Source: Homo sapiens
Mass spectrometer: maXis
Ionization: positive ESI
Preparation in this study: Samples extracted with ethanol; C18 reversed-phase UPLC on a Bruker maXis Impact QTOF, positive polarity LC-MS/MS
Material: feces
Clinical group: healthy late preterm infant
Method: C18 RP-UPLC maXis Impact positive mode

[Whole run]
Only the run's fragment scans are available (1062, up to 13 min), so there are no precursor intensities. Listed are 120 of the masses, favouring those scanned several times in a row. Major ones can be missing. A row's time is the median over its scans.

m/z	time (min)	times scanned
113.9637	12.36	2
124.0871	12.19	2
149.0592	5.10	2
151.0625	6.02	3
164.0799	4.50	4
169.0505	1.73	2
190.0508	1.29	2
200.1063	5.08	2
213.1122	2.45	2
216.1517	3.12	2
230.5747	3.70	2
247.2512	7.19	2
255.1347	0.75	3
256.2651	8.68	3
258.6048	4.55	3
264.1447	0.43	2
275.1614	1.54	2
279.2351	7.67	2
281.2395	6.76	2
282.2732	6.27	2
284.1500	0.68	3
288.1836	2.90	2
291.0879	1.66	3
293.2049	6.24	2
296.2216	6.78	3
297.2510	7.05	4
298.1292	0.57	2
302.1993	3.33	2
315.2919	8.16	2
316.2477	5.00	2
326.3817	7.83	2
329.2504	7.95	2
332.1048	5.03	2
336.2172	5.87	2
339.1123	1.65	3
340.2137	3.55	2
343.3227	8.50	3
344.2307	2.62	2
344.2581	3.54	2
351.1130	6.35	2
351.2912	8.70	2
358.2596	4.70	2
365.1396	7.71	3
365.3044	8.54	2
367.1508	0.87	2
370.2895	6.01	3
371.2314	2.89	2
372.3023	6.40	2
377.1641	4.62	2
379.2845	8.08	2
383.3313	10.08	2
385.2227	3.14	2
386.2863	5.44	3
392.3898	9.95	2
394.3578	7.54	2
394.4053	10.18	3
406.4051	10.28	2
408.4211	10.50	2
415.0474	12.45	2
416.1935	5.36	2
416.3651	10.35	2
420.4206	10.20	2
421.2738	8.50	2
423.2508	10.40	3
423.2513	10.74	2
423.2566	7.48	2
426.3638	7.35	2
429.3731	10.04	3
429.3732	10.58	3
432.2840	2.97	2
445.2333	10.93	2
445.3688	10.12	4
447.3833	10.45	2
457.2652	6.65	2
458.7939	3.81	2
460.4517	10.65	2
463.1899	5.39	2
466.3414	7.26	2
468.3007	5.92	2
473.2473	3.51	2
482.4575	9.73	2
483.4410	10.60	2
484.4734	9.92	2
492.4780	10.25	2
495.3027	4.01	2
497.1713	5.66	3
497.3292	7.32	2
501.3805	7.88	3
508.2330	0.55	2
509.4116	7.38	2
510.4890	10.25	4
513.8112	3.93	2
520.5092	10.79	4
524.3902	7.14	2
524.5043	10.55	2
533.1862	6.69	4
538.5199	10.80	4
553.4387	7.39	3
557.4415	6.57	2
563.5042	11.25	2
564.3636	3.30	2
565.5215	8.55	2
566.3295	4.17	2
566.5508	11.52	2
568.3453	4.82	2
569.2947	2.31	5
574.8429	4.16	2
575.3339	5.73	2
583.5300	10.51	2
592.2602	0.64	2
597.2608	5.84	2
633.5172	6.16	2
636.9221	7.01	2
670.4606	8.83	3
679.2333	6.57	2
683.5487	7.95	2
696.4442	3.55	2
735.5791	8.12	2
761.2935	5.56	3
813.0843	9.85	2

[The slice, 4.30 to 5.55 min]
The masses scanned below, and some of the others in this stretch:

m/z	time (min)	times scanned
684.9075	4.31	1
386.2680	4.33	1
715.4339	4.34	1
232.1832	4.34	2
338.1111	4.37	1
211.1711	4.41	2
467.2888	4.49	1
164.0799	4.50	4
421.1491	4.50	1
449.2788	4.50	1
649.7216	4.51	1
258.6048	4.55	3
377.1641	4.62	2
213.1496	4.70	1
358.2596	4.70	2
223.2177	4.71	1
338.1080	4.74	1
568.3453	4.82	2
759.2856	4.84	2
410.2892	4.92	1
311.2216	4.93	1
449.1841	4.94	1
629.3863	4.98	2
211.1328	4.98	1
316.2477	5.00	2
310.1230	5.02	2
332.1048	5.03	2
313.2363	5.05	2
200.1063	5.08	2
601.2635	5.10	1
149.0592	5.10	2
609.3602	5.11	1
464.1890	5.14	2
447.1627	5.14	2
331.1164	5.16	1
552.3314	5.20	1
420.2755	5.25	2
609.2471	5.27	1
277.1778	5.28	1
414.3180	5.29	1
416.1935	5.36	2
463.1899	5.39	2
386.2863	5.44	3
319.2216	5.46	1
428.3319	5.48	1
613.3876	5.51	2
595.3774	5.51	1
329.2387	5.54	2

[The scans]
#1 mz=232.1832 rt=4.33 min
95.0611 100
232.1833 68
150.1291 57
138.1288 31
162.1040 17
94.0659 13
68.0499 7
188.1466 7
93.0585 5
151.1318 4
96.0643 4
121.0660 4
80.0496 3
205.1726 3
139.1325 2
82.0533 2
Ion C14H22N3+, likely [M+H]+ of C14H21N3; structure open. Estimated probability 0.88.
Peak assignments: m/z 68.0499 C4H6N+ loss of C10H16N2; m/z 94.0659 C6H8N+ loss of C8H14N2; m/z 95.0611 C5H7N2+ loss of C9H15N; m/z 138.1288 C9H16N+ loss of C5H6N2; m/z 150.1291 C10H16N+ loss of C4H6N2; m/z 162.1040 C9H12N3+ loss of C5H10; m/z 232.1833 precursor

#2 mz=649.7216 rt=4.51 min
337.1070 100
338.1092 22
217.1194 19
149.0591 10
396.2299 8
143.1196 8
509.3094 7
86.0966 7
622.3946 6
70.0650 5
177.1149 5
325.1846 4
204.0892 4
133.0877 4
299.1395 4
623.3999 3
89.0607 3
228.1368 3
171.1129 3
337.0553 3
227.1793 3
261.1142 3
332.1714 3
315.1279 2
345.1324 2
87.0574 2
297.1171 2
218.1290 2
Small ions: 86.0966 C5H12N+, 70.0650 C4H8N+. No confident formula. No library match.

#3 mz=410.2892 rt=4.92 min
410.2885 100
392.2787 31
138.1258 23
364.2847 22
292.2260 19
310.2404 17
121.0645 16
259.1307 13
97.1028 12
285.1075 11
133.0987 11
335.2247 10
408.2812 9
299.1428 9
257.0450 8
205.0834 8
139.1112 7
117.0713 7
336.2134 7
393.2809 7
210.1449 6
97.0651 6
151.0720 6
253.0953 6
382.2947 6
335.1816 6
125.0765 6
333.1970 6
Ion formula probably C23H40NO5+. This scan alone may not settle the call. Estimated probability 0.71.
Peak assignments: m/z 97.0651 C6H9O+; m/z 97.1028 C7H13+; m/z 117.0713 C9H9+; m/z 121.0645 C8H9O+; m/z 139.1112 C9H15O+; m/z 292.2260 C18H30NO2+ loss of C5H10O3; m/z 310.2404 C18H32NO3+ loss of C5H8O2; m/z 335.2247 C20H31O4+ loss of C3H9NO; m/z 364.2847 C22H38NO3+ loss of CH2O2; m/z 382.2947 C22H40NO4+ loss of CO; m/z 392.2787 C23H38NO4+ loss of H2O; m/z 410.2885 precursor

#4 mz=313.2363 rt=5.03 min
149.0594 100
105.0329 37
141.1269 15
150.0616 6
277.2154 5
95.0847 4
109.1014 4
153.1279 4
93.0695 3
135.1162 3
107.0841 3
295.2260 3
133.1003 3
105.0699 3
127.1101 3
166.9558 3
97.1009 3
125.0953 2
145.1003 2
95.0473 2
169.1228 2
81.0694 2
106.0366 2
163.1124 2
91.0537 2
Ion formula C18H33O4+; adduct and structure open. This scan alone may not settle the call. Estimated probability 0.90.
Peak assignments: m/z 95.0847 C7H11+; m/z 105.0329 C7H5O+; m/z 109.1014 C8H13+; m/z 141.1269 C9H17O+ loss of C9H16O3; m/z 149.0594 C9H9O2+; m/z 277.2154 C18H29O2+ loss of 2 H2O

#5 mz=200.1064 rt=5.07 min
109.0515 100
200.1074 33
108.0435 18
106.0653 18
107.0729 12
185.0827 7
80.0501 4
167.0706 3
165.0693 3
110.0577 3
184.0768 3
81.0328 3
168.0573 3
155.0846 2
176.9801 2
Tentatively 3-(4-methylanilino)phenol, Cc1ccc(Nc2cccc(O)c2)cc1 or a related isomer (C13H13NO, [M+H]+). Estimated probability 0.51. Likely class: Benzene and substituted derivatives.
Peak assignments: m/z 106.0653 C7H8N+ loss of C6H6O; m/z 108.0435 C6H6NO+ loss of C7H8; m/z 200.1074 precursor

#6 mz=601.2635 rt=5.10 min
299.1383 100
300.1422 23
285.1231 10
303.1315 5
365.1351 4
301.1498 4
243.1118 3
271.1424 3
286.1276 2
Ion C33H37N4O7+, likely [M+H]+ of C33H36N4O7; structure open. This scan alone may not settle the call. Estimated probability 0.84.
Peak assignments: m/z 301.1498 C12H21N4O5+; m/z 365.1351 C17H21N2O7+

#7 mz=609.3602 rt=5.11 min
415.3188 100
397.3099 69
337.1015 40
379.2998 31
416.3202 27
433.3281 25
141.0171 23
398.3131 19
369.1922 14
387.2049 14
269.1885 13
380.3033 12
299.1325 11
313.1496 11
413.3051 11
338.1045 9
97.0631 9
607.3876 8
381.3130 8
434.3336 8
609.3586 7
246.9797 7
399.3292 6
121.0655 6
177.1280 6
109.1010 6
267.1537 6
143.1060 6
Ion formula probably C33H53O10+. This scan alone may not settle the call. Estimated probability 0.74.
Peak assignments: m/z 109.1010 C8H13+; m/z 121.0655 C8H9O+; m/z 141.0171 C6H5O4+; m/z 143.1060 C8H15O2+; m/z 177.1280 C12H17O+; m/z 269.1885 C19H25O+; m/z 299.1325 C11H23O9+; m/z 313.1496 C12H25O9+; m/z 369.1922 C19H29O7+; m/z 379.2998 C27H39O+; m/z 381.3130 C27H41O+; m/z 387.2049 C19H31O8+; m/z 397.3099 C27H41O2+; m/z 399.3292 C27H43O2+; m/z 413.3051 C27H41O3+ loss of C6H12O7; m/z 415.3188 C27H43O3+ loss of C6H10O7; m/z 433.3281 C27H45O4+ loss of C6H8O6; m/z 609.3586 precursor

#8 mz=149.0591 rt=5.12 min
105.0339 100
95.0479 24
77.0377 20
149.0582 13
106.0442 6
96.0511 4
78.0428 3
Ion formula C9H9O2+; adduct and structure open. This scan alone may not settle the call. Estimated probability 0.96.
Peak assignments: m/z 77.0377 C6H5+ loss of C3H4O2; m/z 95.0479 C6H7O+ loss of C3H2O; m/z 105.0339 C7H5O+ loss of C2H4O
Ranked candidates: 0.22 2-Hydroxyethyl benzoate, O=C(OCCO)c1ccccc1 as [M+H-H2O]+; 0.15 Vinyl benzoate, C=COC(=O)c1ccccc1 as [M+H]+; 0.63 other

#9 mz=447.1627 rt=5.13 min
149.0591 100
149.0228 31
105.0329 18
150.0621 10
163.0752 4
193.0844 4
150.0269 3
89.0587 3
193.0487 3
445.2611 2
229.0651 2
Ion C23H27O9+, likely [M+H]+ of C23H26O9; structure open. Estimated probability 0.70. Likely class: Benzene and substituted derivatives.
Peak assignments: m/z 105.0329 C7H5O+; m/z 149.0228 C8H5O3+; m/z 149.0591 C9H9O2+; m/z 163.0752 C10H11O2+
Ranked candidates for C23H26O9 [M+H]+: 0.13 O=C(OCCOCCOCCOCCOC(=O)c1ccccc1C(=O)O)c1ccccc1 (in silico); 0.06 O=C(OCCOCCOC(=O)c1ccccc1C(=O)OCCOCCO)c1ccccc1 (in silico); 0.81 other

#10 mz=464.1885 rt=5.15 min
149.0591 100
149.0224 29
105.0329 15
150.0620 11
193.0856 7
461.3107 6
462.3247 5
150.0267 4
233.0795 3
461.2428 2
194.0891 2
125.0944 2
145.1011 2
Appears at about the same time as scan 9, and together they fit one molecule, C23H26O9, as [M+H]+ there and [M+NH4]+ here. The ion is then C23H30NO9+.
Peak assignments: m/z 105.0329 C7H5O+; m/z 149.0224 C8H5O3+; m/z 149.0591 C9H9O2+; m/z 193.0856 C11H13O3+
Ranked candidates for C23H26O9 [M+NH4]+: 0.07 O=C(OCCOCCOC(=O)c1ccccc1C(=O)OCCOCCO)c1ccccc1 (in silico); 0.06 O=C(OCCOCCOCCOCCOC(=O)c1ccccc1C(=O)O)c1ccccc1 (in silico); 0.87 other

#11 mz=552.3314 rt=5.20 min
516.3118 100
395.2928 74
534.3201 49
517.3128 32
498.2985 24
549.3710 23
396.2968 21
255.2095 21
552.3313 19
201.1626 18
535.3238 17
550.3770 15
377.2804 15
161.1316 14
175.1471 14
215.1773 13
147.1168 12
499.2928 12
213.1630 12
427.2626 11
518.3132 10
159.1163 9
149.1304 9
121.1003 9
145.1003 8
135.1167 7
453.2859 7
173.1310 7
Ion formula probably C30H50NO6S+. This scan alone may not settle the call. Estimated probability 0.68.
Peak assignments: m/z 121.1003 C9H13+; m/z 135.1167 C10H15+; m/z 145.1003 C11H13+; m/z 147.1168 C11H15+; m/z 159.1163 C12H15+; m/z 161.1316 C12H17+; m/z 173.1310 C13H17+; m/z 175.1471 C13H19+; m/z 201.1626 C15H21+; m/z 213.1630 C16H21+; m/z 255.2095 C19H27+; m/z 395.2928 C27H39O2+; m/z 453.2859 C29H41O2S+; m/z 499.2928 C30H43O4S+ loss of 2 H2O + NH3; m/z 516.3118 C30H46NO4S+ loss of 2 H2O; m/z 552.3313 precursor

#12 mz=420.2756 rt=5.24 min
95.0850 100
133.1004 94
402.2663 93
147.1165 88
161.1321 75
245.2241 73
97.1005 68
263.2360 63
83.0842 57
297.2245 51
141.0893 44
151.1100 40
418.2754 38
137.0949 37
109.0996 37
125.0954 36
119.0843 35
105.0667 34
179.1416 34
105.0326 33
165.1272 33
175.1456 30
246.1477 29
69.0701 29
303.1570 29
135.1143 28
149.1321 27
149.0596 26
Ion formula probably C24H38NO5+. Estimated probability 0.80.
Peak assignments: m/z 69.0701 C5H9+; m/z 83.0842 C6H11+; m/z 95.0850 C7H11+; m/z 97.1005 C7H13+; m/z 105.0326 C7H5O+; m/z 119.0843 C9H11+; m/z 125.0954 C8H13O+; m/z 133.1004 C10H13+; m/z 137.0949 C9H13O+; m/z 147.1165 C11H15+; m/z 149.0596 C9H9O2+; m/z 149.1321 C11H17+; m/z 161.1321 C12H17+; m/z 165.1272 C11H17O+; m/z 179.1416 C12H19O+; m/z 246.1477 C15H20NO2+ loss of C9H18O3; m/z 263.2360 C18H31O+ loss of C6H7NO4; m/z 297.2245 C21H29O+ loss of C3H9NO4; m/z 303.1570 C18H23O4+ loss of C6H15NO; m/z 402.2663 C24H36NO4+ loss of H2O

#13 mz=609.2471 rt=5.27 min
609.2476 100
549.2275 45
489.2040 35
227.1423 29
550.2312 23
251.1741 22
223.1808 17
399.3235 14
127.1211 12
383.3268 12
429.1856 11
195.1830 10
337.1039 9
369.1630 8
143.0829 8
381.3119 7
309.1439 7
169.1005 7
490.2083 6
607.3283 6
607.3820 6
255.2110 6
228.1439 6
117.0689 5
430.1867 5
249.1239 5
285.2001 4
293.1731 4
Ion C28H42NaO13+, likely [M+Na]+ of C28H42O13; structure open. This scan alone may not settle the call. Estimated probability 0.87.
Peak assignments: m/z 249.1239 C16H18NaO+; m/z 309.1439 C18H22NaO3+; m/z 429.1856 C22H30NaO7+ loss of C6H12O6; m/z 489.2040 C22H33O12+ loss of C6H9NaO; m/z 549.2275 C26H38NaO11+ loss of C2H4O2; m/z 609.2476 precursor

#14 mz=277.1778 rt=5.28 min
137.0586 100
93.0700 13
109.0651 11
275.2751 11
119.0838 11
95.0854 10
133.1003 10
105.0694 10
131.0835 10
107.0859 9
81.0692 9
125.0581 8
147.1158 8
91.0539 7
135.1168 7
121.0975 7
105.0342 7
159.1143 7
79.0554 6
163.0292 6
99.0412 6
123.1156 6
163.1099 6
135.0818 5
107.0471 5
[M+Na]+ of C15H26O3; best candidate, uncertain: 6-Acetoxydihydrotheaspirane, CC(=O)OC1(C)CCCC(C)(C)C12CCC(C)O2. This scan alone may not settle the call. Estimated probability 0.55.
Peak assignments: m/z 79.0554 C6H7+ loss of C9H19NaO3; m/z 93.0700 C7H9+ loss of C8H17NaO3; m/z 99.0412 C3H8NaO2+ loss of C12H18O; m/z 105.0342 C7H5O+; m/z 107.0471 C5H8NaO+ loss of C10H18O2; m/z 107.0859 C8H11+ loss of C7H15NaO3; m/z 109.0651 C7H9O+ loss of C8H17NaO2; m/z 125.0581 C5H10NaO2+ loss of C10H16O; m/z 135.0818 C9H11O+; m/z 163.1099 C9H16NaO+ loss of C6H10O2
Ranked candidates for C15H26O3 [M+Na]+: 0.55 6-Acetoxydihydrotheaspirane, CC(=O)OC1(C)CCCC(C)(C)C12CCC(C)O2; 0.45 other

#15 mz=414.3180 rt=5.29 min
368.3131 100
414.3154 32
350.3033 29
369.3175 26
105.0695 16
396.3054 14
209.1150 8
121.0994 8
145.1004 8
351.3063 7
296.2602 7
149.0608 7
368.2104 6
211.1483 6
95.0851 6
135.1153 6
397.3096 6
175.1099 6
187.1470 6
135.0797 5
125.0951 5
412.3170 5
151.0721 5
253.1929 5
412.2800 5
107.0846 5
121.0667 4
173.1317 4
Ion C23H44NO5+, likely [M+H]+ of C23H43NO5; structure open. This scan alone may not settle the call. Estimated probability 0.76.
Peak assignments: m/z 95.0851 C7H11+; m/z 105.0695 C8H9+; m/z 107.0846 C8H11+; m/z 121.0667 C8H9O+; m/z 125.0951 C8H13O+; m/z 135.0797 C9H11O+; m/z 145.1004 C11H13+; m/z 149.0608 C9H9O2+; m/z 173.1317 C13H17+; m/z 187.1470 C14H19+; m/z 211.1483 C16H19+; m/z 296.2602 C18H34NO2+ loss of C5H10O3; m/z 350.3033 C22H40NO2+ loss of CH2O2 + H2O; m/z 368.3131 C22H42NO3+ loss of CH2O2

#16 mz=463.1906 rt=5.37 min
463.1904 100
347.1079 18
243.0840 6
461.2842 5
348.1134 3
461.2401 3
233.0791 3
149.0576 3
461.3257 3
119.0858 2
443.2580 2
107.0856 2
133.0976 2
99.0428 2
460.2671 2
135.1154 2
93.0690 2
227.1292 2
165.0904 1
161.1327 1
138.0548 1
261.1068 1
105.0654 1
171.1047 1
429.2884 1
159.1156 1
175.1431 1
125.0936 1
Ion formula probably C22H32NaO9+. This scan alone may not settle the call. Estimated probability 0.70.
Peak assignments: m/z 107.0856 C8H11+; m/z 119.0858 C9H11+; m/z 125.0936 C6H14NaO+; m/z 149.0576 C7H10NaO2+; m/z 161.1327 C12H17+; m/z 227.1292 C12H19O4+; m/z 347.1079 C16H20NaO7+ loss of C6H12O2; m/z 463.1904 precursor

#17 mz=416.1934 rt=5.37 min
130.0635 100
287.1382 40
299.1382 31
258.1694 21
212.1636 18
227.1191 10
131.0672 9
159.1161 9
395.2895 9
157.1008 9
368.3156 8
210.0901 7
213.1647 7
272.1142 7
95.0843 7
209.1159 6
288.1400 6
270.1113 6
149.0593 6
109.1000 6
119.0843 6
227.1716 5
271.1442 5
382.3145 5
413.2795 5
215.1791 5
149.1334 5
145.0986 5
Ranked ion formulas (unconfirmed): C19H30NO9+, score 0.45. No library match.

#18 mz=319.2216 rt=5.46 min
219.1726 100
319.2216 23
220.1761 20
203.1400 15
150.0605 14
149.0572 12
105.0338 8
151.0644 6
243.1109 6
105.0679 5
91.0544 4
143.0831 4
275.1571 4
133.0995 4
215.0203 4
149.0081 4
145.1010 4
Ion formula probably C18H32NaO3+. This ion alone may not settle the call. Estimated probability 0.68.
Peak assignments: m/z 91.0544 C7H7+; m/z 105.0338 C7H5O+; m/z 149.0572 C7H10NaO2+ loss of C11H22O; m/z 203.1400 C12H20NaO+ loss of C6H12O2

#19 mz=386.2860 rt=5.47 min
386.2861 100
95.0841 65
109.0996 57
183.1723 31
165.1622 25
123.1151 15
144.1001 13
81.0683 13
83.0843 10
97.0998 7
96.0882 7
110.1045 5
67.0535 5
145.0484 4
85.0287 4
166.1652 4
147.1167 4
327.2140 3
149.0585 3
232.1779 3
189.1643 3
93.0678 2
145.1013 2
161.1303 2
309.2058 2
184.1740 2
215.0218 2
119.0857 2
Small ions: 97.0998 C7H13+, 83.0843 C6H11+. No confident formula. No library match.

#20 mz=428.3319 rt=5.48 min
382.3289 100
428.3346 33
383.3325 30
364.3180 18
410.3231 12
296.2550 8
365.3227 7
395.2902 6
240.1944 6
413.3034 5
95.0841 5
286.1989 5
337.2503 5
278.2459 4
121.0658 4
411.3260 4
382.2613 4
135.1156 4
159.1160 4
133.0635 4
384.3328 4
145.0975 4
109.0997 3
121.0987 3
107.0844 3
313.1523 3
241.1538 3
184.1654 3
Neutral losses: H2O to 410.3231, CH2O2 to 382.3289, CH2O2 + H2O to 364.3180. No confident formula. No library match.

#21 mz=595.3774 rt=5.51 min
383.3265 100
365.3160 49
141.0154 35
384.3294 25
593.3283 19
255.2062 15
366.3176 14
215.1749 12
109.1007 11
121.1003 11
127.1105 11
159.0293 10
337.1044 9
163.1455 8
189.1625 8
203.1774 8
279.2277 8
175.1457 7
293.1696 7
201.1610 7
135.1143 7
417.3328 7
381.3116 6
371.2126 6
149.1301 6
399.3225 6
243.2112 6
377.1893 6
[M+H]+ of C35H50N2O6; best candidate, uncertain: Trp-CA, CC(CCC(=O)NC(Cc1c[nH]c2ccccc12)C(=O)O)C1CCC2C3C(O)CC4CC(O)CCC4(C)C3CC(O)C12C. Estimated probability 0.64. Likely class: Steroids and steroid derivatives. This scan alone may not settle the call.
Peak assignments: m/z 109.1007 C8H13+; m/z 121.1003 C9H13+; m/z 127.1105 C8H15O+; m/z 135.1143 C5H15N2O2+; m/z 149.1301 C6H17N2O2+; m/z 159.0293 C6H7O5+; m/z 163.1455 C7H19N2O2+; m/z 175.1457 C8H19N2O2+; m/z 201.1610 C10H21N2O2+; m/z 203.1774 C10H23N2O2+; m/z 215.1749 C11H23N2O2+; m/z 243.2112 C18H27+; m/z 255.2062 C14H27N2O2+; m/z 279.2277 C13H31N2O4+; m/z 293.1696 C12H25N2O6+; m/z 337.1044 C20H17O5+; m/z 365.3160 C22H41N2O2+; m/z 377.1893 C23H25N2O3+; m/z 381.3116 C22H41N2O3+; m/z 383.3265 C22H43N2O3+
Ranked candidates for C35H50N2O6 [M+H]+: 0.64 Trp-CA, CC(CCC(=O)NC(Cc1c[nH]c2ccccc12)C(=O)O)C1CCC2C3C(O)CC4CC(O)CCC4(C)C3CC(O)C12C; 0.36 other

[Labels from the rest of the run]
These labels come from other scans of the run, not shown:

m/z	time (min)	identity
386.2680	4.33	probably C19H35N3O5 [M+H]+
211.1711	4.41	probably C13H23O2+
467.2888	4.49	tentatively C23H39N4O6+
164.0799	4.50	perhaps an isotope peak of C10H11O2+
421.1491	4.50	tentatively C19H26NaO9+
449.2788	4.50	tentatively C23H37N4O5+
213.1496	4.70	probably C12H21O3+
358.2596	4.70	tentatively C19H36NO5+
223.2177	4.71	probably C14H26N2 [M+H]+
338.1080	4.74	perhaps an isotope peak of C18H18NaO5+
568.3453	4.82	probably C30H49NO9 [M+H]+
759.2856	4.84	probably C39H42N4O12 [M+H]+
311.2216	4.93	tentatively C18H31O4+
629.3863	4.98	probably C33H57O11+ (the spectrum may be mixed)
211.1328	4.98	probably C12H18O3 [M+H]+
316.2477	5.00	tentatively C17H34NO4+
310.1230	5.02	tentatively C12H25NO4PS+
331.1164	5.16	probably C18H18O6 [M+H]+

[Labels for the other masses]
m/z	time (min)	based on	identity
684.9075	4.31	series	likely a PEG-type polymer or detergent, in a series 44.026 Da apart in neutral mass
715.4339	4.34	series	likely a PEG-type polymer or detergent, in a series 44.026 Da apart in neutral mass
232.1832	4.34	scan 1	probably C14H21N3 [M+H]+
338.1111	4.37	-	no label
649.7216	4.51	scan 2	no label
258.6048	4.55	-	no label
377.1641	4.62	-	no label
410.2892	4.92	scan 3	tentatively C23H40NO5+
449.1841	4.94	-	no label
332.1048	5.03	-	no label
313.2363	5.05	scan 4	probably C18H33O4+
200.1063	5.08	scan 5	tentatively 3-(4-methylanilino)phenol or an isomer, C13H13NO [M+H]+
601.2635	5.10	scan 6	probably C33H36N4O7 [M+H]+
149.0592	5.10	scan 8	probably C9H9O2+
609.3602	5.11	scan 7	tentatively C33H53O10+
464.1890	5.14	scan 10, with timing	probably [M+NH4]+ of the molecule that gives 447.1627 (C23H26O9)
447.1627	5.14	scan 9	probably C23H26O9 [M+H]+
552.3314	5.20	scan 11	tentatively C30H50NO6S+
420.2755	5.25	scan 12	tentatively C24H38NO5+
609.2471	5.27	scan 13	probably C28H42O13 [M+Na]+
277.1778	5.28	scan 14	tentatively 6-Acetoxydihydrotheaspirane, C15H26O3 [M+Na]+
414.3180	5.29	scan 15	probably C23H43NO5 [M+H]+
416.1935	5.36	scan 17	no label
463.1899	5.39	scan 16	tentatively C22H32NaO9+
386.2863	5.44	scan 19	no label
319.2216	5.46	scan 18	tentatively C18H32NaO3+
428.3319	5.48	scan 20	no label
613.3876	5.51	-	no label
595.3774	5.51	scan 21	tentatively Trp-CA, C35H50N2O6 [M+H]+
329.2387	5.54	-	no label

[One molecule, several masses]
- At 5.14 min, 2 masses probably come from one molecule, C23H26O9: 447.1627 [M+H]+ and 464.1890 [M+NH4]+.